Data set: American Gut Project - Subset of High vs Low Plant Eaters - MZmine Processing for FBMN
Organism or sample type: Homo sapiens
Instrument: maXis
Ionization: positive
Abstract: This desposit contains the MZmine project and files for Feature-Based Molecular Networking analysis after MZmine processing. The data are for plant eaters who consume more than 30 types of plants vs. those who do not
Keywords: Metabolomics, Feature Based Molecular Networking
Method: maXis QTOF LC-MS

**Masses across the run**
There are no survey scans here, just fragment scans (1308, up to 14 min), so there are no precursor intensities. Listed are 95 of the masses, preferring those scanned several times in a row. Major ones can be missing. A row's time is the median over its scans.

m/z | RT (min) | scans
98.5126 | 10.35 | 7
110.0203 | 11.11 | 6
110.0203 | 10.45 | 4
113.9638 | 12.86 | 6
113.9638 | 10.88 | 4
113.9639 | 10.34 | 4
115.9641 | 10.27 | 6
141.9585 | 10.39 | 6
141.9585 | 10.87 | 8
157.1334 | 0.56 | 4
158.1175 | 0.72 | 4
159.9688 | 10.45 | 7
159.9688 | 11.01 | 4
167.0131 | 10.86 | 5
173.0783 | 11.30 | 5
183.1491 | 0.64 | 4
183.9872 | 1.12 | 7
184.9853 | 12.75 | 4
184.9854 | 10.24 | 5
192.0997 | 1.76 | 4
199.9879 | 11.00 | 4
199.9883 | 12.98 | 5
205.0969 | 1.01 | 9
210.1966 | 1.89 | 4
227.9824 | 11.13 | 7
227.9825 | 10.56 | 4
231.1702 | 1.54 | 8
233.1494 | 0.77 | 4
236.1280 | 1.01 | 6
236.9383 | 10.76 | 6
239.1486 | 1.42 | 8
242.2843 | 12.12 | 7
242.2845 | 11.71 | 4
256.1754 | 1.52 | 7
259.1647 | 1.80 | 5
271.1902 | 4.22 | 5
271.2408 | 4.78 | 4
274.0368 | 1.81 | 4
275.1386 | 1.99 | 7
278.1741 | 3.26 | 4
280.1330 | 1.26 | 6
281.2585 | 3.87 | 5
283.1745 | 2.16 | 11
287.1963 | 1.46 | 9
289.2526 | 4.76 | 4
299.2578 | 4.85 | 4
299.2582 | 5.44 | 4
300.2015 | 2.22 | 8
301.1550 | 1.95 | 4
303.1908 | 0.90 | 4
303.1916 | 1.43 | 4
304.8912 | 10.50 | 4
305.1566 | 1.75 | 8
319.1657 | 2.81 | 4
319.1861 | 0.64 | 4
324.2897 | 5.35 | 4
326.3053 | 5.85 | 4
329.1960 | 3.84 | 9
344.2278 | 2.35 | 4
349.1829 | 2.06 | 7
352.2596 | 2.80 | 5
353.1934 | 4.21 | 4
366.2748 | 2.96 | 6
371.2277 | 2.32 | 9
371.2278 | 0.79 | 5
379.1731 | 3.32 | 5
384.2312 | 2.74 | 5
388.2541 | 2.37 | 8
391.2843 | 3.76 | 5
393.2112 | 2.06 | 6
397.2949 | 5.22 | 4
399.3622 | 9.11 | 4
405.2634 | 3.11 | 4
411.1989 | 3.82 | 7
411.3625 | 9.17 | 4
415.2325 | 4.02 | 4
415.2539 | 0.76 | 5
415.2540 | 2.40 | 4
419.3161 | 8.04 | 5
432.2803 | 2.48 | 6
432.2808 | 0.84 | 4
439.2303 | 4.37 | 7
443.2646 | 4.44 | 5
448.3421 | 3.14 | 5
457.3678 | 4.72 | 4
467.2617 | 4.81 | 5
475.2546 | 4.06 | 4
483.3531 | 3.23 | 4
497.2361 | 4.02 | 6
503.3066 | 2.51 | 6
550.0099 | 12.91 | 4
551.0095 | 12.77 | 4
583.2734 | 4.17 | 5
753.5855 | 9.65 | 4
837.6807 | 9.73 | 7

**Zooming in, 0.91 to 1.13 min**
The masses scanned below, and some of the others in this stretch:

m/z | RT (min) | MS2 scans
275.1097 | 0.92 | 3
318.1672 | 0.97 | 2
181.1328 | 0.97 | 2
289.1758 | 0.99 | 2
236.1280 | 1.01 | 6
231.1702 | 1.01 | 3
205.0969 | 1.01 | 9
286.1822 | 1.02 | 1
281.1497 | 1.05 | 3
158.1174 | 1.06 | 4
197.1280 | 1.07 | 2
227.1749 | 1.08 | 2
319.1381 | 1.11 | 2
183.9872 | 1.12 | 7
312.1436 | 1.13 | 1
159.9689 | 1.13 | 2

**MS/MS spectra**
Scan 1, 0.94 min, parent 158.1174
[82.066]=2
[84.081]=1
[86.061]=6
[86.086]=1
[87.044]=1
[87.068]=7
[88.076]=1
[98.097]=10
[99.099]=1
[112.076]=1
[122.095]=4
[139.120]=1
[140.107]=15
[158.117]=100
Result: Likely formula C8H15NO2 ([M+H]+, ion C8H16NO2+). Estimated probability 0.85.
Peak formulas, by exact mass: 86.061 = C4H8NO+ loss of C4H8O; 88.076 = C4H10NO+ loss of C4H6O; 98.097 = C6H12N+ loss of C2H4O2; 140.107 = C8H14NO+ loss of H2O; 158.117 = precursor

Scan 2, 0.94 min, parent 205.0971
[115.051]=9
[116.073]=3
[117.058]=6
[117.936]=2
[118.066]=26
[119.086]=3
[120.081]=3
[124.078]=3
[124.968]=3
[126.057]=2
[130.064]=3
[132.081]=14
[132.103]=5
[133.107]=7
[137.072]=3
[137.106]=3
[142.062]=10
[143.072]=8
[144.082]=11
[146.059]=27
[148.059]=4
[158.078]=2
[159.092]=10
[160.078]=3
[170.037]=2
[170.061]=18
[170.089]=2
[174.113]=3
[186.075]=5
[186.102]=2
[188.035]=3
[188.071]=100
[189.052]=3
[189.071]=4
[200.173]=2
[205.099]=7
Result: [M+H]+ of C11H12N2O2, probably Tryptophan, NC(Cc1c[nH]c2ccccc12)C(=O)O. Estimated probability 0.87. Likely class: Indoles and derivatives. This scan alone may not settle the call.
Peak formulas, by exact mass: 132.081 = C9H10N+ (piece *Cc1c[nH]c2ccccc12); 159.092 = C10H11N2+ tryptophan immonium; 170.061 = C11H8NO+ loss of H2O + NH3; 188.071 = C11H10NO2+ loss of NH3; 205.099 = precursor
Structure candidates for C11H12N2O2 [M+H]+, most likely first: Tryptophan, NC(Cc1c[nH]c2ccccc12)C(=O)O, p=87%; not listed, p=13%

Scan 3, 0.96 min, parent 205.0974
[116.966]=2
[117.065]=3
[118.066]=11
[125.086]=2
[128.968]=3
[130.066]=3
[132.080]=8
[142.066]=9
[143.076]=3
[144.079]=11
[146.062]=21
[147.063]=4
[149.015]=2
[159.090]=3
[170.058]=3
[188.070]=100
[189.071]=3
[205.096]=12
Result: Putatively Tryptophan (C11H12N2O2, [M+H]+): NC(Cc1c[nH]c2ccccc12)C(=O)O Ambiguous: O=C(O)CNCc1c[nH]c2ccccc12 fits too. (Organoheterocyclic compounds / Indoles and derivatives).
Peak formulas, by exact mass: 117.065 = C4H9N2O2+ loss of C7H4; 118.066 = C8H8N+ loss of C3H5NO2; 130.066 = C9H8N+ loss of C2H5NO2; 132.080 = C9H10N+ loss of C2H3NO2; 188.070 = C11H10NO2+ loss of NH3; 205.096 = precursor

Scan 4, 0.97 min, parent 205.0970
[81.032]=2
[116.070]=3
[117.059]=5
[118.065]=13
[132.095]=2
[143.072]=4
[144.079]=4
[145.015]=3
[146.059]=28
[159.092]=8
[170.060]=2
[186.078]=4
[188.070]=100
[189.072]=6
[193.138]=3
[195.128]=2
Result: [M+H]+ of C11H12N2O2, probably Tryptophan, NC(Cc1c[nH]c2ccccc12)C(=O)O. Estimated probability 0.87. Likely class: Indoles and derivatives. This scan alone may not settle the call.
Peak formulas, by exact mass: 118.065 = C8H8N+ (piece *c1c[nH]c2ccccc12); 146.059 = C9H8NO+ loss of C2H5NO; 159.092 = C10H11N2+ tryptophan immonium; 188.070 = C11H10NO2+ loss of NH3
Structure candidates for C11H12N2O2 [M+H]+, most likely first: Tryptophan, NC(Cc1c[nH]c2ccccc12)C(=O)O, p=87%; not listed, p=13%

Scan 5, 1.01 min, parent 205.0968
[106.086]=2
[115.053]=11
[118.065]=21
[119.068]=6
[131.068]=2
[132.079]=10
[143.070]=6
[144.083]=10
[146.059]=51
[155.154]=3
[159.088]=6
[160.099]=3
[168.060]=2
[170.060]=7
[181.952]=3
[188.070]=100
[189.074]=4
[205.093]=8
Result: Tryptophan, C11H12N2O2, [M+H]+, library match (level 2). SMILES NC(Cc1c[nH]c2ccccc12)C(=O)O The spectrum does not separate it from O=C(O)CNCc1c[nH]c2ccccc12.
Peak formulas, by exact mass: 118.065 = C8H8N+ loss of C3H5NO2; 146.059 = C9H8NO+ loss of C2H5NO; 170.060 = C11H8NO+ loss of H2O + NH3; 188.070 = C11H10NO2+ loss of NH3

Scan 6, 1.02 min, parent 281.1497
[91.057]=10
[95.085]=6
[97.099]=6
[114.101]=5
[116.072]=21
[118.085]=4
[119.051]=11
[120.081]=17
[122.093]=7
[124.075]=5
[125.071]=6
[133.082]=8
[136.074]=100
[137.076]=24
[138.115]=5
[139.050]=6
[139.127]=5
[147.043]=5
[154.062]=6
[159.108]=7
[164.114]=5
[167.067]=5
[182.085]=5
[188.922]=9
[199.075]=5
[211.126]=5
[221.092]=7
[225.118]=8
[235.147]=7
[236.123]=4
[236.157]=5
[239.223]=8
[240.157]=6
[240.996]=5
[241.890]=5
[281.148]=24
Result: Composition C14H21N2O4+; not identified further.

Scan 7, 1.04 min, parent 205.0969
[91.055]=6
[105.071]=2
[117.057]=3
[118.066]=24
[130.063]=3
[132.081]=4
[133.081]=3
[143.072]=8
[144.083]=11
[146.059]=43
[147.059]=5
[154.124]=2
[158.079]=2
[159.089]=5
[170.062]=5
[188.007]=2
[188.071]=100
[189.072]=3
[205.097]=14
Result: [M+H]+ of Tryptophan (C11H12N2O2); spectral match. NC(Cc1c[nH]c2ccccc12)C(=O)O The isomer O=C(O)CNCc1c[nH]c2ccccc12 fits about as well.
Peak formulas, by exact mass: 91.055 = C7H7+; 132.081 = C9H10N+ loss of C2H3NO2; 146.059 = C9H8NO+ loss of C2H5NO; 188.071 = C11H10NO2+ loss of NH3; 205.097 = precursor

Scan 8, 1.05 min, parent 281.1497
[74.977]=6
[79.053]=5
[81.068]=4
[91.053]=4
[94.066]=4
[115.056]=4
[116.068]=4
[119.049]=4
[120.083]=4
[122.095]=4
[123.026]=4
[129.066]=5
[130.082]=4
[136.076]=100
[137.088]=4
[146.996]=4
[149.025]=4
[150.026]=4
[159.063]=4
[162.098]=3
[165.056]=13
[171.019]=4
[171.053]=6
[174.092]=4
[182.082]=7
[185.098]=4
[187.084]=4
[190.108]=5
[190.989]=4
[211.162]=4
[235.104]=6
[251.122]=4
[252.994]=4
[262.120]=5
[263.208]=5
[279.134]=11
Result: Likely formula C14H20N2O4 ([M+H]+, ion C14H21N2O4+). Estimated probability 0.93.
Peak formulas, by exact mass: 119.049 = C8H7O+; 129.066 = C5H9N2O2+; 136.076 = C8H10NO+; 182.082 = C9H12NO3+ loss of C5H9NO; 190.108 = C8H16NO4+ loss of C6H5N
Structure candidates for C14H20N2O4 [M+H]+, most likely first: CCCC(N)C(=O)NC(Cc1ccc(O)cc1)C(=O)O, p=5%; Val-Tyr, CC(C)C(N)C(=O)NC(Cc1ccc(O)cc1)C(=O)O, p=4%; CCCC(NC(=O)C(N)Cc1ccc(O)cc1)C(=O)O (in silico), p=4%; CC(N)C(C)C(=O)NC(Cc1ccc(O)cc1)C(=O)O, p=3%; Tyrosyl-Valine, CC(C)C(NC(=O)C(N)Cc1ccc(O)cc1)C(=O)O, p=3%; not listed, p=81%

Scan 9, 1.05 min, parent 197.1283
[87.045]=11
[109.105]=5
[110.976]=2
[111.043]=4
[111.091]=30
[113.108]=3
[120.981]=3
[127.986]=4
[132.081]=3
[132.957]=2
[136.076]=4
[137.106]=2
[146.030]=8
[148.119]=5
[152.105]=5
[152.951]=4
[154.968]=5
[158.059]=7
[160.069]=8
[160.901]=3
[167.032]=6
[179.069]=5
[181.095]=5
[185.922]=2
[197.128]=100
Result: Likely formula C10H16N2O2 ([M+H]+, ion C10H17N2O2+).

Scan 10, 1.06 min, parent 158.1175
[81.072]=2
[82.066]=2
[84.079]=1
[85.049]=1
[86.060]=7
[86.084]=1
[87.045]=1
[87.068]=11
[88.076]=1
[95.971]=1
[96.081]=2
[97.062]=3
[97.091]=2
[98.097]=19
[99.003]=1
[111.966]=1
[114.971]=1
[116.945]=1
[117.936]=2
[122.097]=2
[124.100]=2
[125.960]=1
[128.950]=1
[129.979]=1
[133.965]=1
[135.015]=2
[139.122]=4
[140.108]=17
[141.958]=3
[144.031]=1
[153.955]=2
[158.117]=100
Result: Composition C8H16NO2+; not identified further. This scan alone may not settle the call. Estimated probability 0.95.
Peak formulas, by exact mass: 82.066 = C5H8N+ loss of C3H8O2; 86.060 = C4H8NO+ loss of C4H8O; 87.045 = C4H7O2+ loss of C4H9N; 88.076 = C4H10NO+ loss of C4H6O; 96.081 = C6H10N+ loss of C2H6O2; 98.097 = C6H12N+ loss of C2H4O2; 122.097 = C8H12N+ loss of 2 H2O; 158.117 = precursor

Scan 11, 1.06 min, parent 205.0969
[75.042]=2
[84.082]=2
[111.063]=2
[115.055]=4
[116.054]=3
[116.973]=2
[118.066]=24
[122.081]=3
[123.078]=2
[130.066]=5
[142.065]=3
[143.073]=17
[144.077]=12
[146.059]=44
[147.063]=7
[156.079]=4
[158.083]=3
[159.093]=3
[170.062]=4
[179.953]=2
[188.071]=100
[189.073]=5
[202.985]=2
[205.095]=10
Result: [M+H]+ of C11H12N2O2, probably Tryptophan, NC(Cc1c[nH]c2ccccc12)C(=O)O. Estimated probability 0.87. Likely class: Indoles and derivatives. This scan alone may not settle the call.
Peak formulas, by exact mass: 115.055 = C9H7+ loss of C2H6N2O2; 118.066 = C8H8N+ (piece *c1c[nH]c2ccccc12); 130.066 = C9H8N+ indolylmethyl (quinolinium); 143.073 = C10H9N+•; 146.059 = C9H8NO+ loss of C2H5NO; 188.071 = C11H10NO2+ loss of NH3; 205.095 = precursor
Structure candidates for C11H12N2O2 [M+H]+, most likely first: Tryptophan, NC(Cc1c[nH]c2ccccc12)C(=O)O, p=87%; not listed, p=13%

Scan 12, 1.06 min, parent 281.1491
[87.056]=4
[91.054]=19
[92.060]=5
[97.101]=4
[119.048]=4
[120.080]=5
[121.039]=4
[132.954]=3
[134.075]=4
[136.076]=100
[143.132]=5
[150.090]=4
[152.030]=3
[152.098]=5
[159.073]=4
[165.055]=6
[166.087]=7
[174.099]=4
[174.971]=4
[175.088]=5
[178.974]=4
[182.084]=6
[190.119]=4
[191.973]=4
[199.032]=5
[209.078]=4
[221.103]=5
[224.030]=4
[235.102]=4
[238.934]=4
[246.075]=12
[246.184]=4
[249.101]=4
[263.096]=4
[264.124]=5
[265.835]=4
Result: Likely formula C14H20N2O4 ([M+H]+, ion C14H21N2O4+). Estimated probability 0.98. Likely class: Carboxylic acids and derivatives.
Peak formulas, by exact mass: 87.056 = C3H7N2O+; 91.054 = C7H7+; 120.080 = C8H10N+; 136.076 = C8H10NO+; 165.055 = C9H9O3+; 264.124 = C14H18NO4+ loss of NH3
Structure candidates, most likely first: CCCC(N)C(=O)NC(Cc1ccc(O)cc1)C(=O)O as [M+H]+, p=5%; CCCC(NC(=O)C(N)Cc1ccc(O)cc1)C(=O)O as [M+H]+ (in silico), p=5%; CCC=CC(=O)NC(Cc1ccc(O)cc1)C(=O)O as [M+NH4]+, p=4%; Tyrosyl-Valine, CC(C)C(NC(=O)C(N)Cc1ccc(O)cc1)C(=O)O as [M+H]+, p=3%; Val-Tyr, CC(C)C(N)C(=O)NC(Cc1ccc(O)cc1)C(=O)O as [M+H]+, p=3%; not listed, p=80%

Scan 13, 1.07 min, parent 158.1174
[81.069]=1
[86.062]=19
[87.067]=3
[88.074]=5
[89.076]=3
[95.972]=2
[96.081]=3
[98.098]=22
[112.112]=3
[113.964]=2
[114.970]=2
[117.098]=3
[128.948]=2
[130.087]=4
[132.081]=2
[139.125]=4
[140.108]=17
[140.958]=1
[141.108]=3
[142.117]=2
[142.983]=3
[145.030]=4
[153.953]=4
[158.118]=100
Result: Composition C8H16NO2+; not identified further. This scan alone may not settle the call.

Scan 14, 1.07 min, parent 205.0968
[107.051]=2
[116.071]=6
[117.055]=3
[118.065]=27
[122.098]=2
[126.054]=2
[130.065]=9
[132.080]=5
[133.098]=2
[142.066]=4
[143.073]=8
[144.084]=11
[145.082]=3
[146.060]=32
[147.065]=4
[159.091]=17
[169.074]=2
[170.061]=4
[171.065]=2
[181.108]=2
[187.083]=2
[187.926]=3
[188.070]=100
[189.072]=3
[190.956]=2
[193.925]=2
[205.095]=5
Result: C11H12N2O2, [M+H]+: Tryptophan or an isomer (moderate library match). NC(Cc1c[nH]c2ccccc12)C(=O)O The spectrum does not separate it from O=C(O)CNCc1c[nH]c2ccccc12. (Organoheterocyclic compounds / Indoles and derivatives).
Peak formulas, by exact mass: 118.065 = C8H8N+ loss of C3H5NO2; 130.065 = C9H8N+ loss of C2H5NO2; 132.080 = C9H10N+ loss of C2H3NO2; 146.060 = C9H8NO+ loss of C2H5NO; 159.091 = C10H11N2+ loss of CH2O2; 188.070 = C11H10NO2+ loss of NH3; 205.095 = precursor

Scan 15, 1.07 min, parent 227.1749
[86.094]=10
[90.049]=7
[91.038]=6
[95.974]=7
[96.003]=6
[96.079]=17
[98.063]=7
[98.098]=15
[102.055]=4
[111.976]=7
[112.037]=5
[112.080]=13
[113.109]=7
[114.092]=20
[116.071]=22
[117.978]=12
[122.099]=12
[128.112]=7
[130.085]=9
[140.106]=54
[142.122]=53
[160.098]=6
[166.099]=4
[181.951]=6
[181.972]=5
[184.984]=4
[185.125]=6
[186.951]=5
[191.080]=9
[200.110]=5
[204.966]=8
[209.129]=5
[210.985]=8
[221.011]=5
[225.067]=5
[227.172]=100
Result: Small ions: 116.071 C5H10NO2+, 114.092 C6H12NO+, 102.055 C4H8NO2+. Formula: undetermined. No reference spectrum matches.

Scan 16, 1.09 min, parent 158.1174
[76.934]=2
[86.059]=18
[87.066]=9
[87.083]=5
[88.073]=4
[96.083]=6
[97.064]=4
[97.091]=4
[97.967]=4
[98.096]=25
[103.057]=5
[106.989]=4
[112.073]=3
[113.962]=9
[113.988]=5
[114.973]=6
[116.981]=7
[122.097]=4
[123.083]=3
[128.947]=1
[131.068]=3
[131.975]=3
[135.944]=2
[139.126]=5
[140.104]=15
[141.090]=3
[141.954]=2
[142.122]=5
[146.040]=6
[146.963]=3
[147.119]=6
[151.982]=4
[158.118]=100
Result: Composition C8H16NO2+; not identified further.

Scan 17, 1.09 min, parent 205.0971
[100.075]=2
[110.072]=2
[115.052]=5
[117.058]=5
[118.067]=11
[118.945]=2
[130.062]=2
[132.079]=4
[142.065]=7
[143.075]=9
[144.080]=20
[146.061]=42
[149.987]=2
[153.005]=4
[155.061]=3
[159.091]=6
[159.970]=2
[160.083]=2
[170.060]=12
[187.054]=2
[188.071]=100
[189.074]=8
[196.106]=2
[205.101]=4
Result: Level 2: Tryptophan | C11H12N2O2 | [M+H]+ | C(=O)(O)C(N)Cc1c[nH]c2ccccc12 The isomer O=C(O)CNCc1c[nH]c2ccccc12 fits about as well.
Peak formulas, by exact mass: 142.065 = C10H8N+ loss of CH5NO2; 144.080 = C10H10N+ loss of CH3NO2; 146.061 = C9H8NO+ loss of C2H5NO; 159.091 = C10H11N2+ loss of CH2O2; 170.060 = C11H8NO+ loss of H2O + NH3; 188.071 = C11H10NO2+ loss of NH3

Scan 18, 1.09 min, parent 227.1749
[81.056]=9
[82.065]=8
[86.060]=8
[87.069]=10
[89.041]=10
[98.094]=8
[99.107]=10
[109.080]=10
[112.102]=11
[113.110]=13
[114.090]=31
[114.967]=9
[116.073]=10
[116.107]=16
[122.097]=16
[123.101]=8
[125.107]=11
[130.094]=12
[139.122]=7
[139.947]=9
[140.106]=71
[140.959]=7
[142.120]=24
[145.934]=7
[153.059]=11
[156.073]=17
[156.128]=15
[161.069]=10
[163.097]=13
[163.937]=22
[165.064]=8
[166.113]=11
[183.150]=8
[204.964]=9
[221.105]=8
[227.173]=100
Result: Small ions: 116.107 C6H14NO+, 86.060 C4H8NO+, 82.065 C5H8N+. Formula: undetermined. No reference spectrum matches.

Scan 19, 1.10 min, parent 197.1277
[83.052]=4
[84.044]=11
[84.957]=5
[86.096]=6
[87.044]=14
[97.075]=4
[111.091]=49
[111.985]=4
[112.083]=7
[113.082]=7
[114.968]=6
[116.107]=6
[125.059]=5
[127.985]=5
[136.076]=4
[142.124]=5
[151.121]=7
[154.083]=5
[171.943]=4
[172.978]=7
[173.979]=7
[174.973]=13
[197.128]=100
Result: Composition C10H17N2O2+; not identified further. This scan alone may not settle the call.

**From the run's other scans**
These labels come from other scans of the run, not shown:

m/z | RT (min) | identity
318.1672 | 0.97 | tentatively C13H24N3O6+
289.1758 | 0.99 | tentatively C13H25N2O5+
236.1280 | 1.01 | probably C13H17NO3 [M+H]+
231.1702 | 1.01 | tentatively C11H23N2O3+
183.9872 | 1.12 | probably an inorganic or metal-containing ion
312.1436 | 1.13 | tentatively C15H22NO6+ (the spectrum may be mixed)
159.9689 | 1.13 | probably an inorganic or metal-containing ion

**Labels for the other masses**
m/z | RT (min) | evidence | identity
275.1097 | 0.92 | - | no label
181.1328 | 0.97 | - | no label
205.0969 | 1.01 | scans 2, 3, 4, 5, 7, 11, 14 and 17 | likely Tryptophan, C11H12N2O2 [M+H]+
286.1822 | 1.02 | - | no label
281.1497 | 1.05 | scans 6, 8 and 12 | probably C14H20N2O4 [M+H]+
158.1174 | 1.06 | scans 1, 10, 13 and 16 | probably C8H15NO2 [M+H]+
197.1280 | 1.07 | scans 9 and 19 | probably C10H16N2O2 [M+H]+
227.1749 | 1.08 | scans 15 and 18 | no label
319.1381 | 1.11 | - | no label